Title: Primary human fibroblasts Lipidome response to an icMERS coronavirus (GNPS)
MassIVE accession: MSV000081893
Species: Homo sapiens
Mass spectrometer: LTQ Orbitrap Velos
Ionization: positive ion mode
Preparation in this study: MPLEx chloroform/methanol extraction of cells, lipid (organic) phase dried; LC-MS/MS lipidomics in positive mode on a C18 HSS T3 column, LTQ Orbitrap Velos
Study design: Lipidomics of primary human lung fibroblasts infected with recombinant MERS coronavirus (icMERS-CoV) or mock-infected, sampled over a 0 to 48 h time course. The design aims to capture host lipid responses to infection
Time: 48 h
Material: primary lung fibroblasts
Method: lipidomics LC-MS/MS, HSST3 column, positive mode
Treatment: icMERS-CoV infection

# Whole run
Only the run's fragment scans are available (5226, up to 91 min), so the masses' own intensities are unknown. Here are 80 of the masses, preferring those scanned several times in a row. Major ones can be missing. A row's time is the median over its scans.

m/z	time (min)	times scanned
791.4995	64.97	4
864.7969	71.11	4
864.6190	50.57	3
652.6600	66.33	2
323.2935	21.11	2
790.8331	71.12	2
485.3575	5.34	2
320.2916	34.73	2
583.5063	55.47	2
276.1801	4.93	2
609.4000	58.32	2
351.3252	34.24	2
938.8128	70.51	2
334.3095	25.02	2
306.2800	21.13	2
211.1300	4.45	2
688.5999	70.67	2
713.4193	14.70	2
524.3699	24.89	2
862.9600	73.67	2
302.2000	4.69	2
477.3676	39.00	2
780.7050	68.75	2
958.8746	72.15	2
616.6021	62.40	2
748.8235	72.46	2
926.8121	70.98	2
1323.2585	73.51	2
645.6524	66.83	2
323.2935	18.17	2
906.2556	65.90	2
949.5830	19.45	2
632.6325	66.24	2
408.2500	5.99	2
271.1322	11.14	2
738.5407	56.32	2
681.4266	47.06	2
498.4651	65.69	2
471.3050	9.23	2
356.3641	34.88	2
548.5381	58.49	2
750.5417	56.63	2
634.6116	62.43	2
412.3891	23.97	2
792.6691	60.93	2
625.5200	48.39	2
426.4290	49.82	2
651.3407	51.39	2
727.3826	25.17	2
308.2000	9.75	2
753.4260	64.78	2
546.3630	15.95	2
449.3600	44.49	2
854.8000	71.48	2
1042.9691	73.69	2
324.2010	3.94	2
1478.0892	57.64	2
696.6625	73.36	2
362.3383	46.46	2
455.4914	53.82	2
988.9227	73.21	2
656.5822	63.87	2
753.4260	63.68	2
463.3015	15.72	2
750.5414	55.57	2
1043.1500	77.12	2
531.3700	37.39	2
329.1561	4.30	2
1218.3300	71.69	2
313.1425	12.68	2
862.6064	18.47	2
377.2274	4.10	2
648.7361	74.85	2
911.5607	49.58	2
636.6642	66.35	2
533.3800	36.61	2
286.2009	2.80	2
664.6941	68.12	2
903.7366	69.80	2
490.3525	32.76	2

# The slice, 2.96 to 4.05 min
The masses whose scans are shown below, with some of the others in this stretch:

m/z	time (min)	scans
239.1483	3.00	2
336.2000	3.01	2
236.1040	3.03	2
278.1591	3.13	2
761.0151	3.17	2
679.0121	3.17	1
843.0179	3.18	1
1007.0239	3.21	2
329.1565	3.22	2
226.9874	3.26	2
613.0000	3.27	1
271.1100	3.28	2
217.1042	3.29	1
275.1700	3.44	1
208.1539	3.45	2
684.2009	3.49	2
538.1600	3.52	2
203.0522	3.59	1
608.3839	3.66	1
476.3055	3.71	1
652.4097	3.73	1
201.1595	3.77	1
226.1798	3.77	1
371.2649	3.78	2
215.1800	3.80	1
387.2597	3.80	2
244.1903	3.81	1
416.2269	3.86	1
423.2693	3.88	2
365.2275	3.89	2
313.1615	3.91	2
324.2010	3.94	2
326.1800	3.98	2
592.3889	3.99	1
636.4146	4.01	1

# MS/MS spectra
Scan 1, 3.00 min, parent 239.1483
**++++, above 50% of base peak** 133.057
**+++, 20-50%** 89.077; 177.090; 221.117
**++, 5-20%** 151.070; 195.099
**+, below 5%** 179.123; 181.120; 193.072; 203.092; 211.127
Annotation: Composition C10H23O6+; not identified further. A better scan would help confirm this. Much of the strong signal is not assigned to this ion.

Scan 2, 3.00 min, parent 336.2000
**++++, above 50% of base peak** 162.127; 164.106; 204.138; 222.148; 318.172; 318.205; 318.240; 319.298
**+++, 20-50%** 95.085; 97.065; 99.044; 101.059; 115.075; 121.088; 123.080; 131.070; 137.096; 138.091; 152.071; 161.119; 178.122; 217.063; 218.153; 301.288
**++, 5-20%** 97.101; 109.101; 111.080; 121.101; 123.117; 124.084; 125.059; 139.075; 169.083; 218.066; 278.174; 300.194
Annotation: Tentative composition C15H30NO7+. This spectrum alone may not be enough to confirm it. (p = 0.76).
Peaks: 95.085 = C7H11+; 97.065 = C6H9O+; 97.101 = C7H13+; 99.044 = C5H7O2+; 101.059 = C5H9O2+; 109.101 = C8H13+; 111.080 = C7H11O+; 115.075 = C6H11O2+; 121.101 = C9H13+; 123.080 = C8H11O+; 123.117 = C9H15+; 125.059 = C7H9O2+; 131.070 = C6H11O3+; 137.096 = C9H13O+; 139.075 = C8H11O2+; 152.071 = C8H10NO2+; 161.119 = C11H15N+•; 162.127 = C11H16N+; 164.106 = C10H14NO+; 178.122 = C11H16NO+; 204.138 = C13H18NO+; 218.153 = C14H20NO+; 222.148 = C13H20NO2+

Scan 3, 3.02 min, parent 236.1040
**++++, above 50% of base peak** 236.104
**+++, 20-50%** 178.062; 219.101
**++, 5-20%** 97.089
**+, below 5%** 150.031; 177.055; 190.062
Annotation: Ranked ion formulas (unconfirmed): C9H19NO4P+, score 0.20; C14H15NNaO+, score 0.13.

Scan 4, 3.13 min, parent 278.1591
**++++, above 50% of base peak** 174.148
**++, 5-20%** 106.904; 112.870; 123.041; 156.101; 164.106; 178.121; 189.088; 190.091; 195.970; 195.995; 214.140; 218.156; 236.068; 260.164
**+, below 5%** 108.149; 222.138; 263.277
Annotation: Ranked ion formulas (unconfirmed): C12H24NO6+, score 0.19.

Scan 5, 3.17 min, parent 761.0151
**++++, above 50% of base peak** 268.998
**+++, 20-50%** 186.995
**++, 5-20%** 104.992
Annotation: Probably not a sample metabolite as such: salt cluster ion, C18H27O18Na10+. (p = 0.85)

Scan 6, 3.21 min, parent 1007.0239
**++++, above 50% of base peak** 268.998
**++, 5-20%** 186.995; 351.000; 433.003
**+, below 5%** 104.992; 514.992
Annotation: Probably not a sample metabolite as such: salt cluster ion, C24H36O24Na13+. (p = 0.54)

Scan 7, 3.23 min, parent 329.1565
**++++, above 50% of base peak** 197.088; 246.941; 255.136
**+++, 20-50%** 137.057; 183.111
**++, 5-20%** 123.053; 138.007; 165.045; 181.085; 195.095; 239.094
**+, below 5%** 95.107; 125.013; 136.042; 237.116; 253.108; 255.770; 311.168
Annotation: Tentative composition C14H26NaO7+. A better scan would help confirm this. Much of the strong signal is not assigned to this ion.

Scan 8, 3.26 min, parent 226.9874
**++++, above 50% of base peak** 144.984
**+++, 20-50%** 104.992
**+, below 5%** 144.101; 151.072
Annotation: Probably not a sample metabolite as such: salt cluster ion, C4H7O5Na4+. (p = 0.97)

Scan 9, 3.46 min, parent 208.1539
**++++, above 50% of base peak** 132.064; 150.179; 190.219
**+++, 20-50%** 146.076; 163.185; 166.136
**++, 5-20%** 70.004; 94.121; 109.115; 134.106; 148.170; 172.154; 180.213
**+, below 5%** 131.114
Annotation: Composition C9H22NO4+; not identified further. A better scan would help confirm this. Much of the strong signal is not assigned to this ion.

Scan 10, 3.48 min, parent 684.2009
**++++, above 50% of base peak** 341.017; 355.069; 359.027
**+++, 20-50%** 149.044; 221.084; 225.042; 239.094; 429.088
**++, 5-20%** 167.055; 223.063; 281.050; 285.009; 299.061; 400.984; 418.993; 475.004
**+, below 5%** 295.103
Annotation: Reads as siloxane background ion. (p = 0.95)

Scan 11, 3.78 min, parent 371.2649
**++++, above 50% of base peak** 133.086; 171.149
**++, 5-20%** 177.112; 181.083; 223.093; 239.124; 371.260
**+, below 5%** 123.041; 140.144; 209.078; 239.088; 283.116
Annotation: Ranked ion formulas (unconfirmed): C18H35N4O4+, score 0.08.

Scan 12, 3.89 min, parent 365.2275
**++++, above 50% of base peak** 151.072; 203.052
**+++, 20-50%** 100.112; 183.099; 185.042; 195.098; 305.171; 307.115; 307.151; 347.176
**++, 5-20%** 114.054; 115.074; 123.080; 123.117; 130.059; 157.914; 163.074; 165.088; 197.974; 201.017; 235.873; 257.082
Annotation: Small ions: 123.117 C9H15+, 114.054 C5H8NO2+, 100.112 C6H14N+.

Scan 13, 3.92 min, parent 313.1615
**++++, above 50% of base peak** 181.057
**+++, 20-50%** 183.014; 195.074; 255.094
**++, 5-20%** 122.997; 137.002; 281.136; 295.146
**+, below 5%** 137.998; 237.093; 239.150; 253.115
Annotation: Tentative composition C14H26NaO6+. A better scan would help confirm this. Much of the strong signal is not assigned to this ion.

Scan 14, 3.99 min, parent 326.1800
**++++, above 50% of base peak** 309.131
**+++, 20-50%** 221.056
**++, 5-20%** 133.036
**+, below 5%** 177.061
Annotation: Composition C13H28NO8+; not identified further. A better scan would help confirm this. Much of the strong signal is not assigned to this ion.

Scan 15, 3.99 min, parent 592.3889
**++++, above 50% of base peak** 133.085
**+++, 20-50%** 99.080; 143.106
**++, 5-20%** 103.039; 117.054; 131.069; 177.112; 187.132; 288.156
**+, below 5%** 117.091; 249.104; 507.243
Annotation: Tentative composition C26H58NO13+. (p = 0.62).
Ranked candidates for C26H54O13 [M+NH4]+: OCCOCCOCCOCCOCCOCCCCOCCOCCOCCOCCOCCOCCO: 0.15; none of these: 0.85
Peaks: 99.080 = C6H11O+; 103.039 = C4H7O3+; 117.054 = C5H9O3+; 131.069 = C6H11O3+; 133.085 = C6H13O3+; 143.106 = C8H15O2+; 177.112 = C8H17O4+; 187.132 = C10H19O3+

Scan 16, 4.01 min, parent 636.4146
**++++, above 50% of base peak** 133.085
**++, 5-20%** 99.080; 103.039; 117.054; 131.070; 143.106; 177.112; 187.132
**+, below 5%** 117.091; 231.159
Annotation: Tentative composition C28H62NO14+. (p = 0.64).
Ranked candidates for C28H58O14 [M+NH4]+: OCCOCCOCCOCCOCCOCCOCCCCOCCOCCOCCOCCOCCOCCO (in silico): 0.08; OCCOCCOCCOCCOCCOCCCCOCCOCCOCCOCCOCCOCCOCCO (in silico): 0.03; none of these: 0.89
Peaks: 99.080 = C6H11O+; 103.039 = C4H7O3+; 117.054 = C5H9O3+; 131.070 = C6H11O3+; 133.085 = C6H13O3+; 143.106 = C8H15O2+; 177.112 = C8H17O4+; 187.132 = C10H19O3+; 231.159 = C12H23O4+

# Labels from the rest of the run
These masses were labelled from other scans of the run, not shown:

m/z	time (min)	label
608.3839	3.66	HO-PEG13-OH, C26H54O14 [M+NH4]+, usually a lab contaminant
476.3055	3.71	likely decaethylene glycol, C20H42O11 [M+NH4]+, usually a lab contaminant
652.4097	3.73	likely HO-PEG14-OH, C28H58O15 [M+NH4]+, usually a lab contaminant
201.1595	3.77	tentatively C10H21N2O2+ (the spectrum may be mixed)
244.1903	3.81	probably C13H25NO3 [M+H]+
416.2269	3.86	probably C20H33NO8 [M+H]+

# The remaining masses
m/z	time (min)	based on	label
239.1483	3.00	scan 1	probably C10H23O6+ (the spectrum may be mixed)
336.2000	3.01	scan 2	tentatively C15H30NO7+
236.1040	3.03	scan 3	unknown
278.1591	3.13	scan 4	unknown
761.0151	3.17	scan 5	probably a salt cluster ion
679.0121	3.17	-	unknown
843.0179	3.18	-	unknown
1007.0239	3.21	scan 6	probably a salt cluster ion
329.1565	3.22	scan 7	tentatively C14H26NaO7+ (the spectrum may be mixed)
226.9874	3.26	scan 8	probably a salt cluster ion
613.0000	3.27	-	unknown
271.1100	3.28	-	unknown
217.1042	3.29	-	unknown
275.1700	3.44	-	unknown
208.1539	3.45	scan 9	probably C9H22NO4+ (the spectrum may be mixed)
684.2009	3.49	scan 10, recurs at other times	probably a siloxane background ion (perhaps background, or a peak's tail)
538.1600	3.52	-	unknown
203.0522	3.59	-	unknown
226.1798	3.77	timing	probably [M+H-H2O]+ of the molecule that gives 244.1903 (C13H25NO3)
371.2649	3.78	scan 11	unknown
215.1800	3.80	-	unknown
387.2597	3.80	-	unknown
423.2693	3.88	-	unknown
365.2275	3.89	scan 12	unknown
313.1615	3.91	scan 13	tentatively C14H26NaO6+ (the spectrum may be mixed)
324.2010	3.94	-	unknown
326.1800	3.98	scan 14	probably C13H28NO8+ (the spectrum may be mixed)
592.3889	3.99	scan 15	tentatively C26H58NO13+
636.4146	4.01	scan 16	tentatively C28H62NO14+

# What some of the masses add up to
- At 3.81 min, 2 masses probably come from one molecule, C13H25NO3: 244.1903 [M+H]+ and 226.1798 [M+H-H2O]+.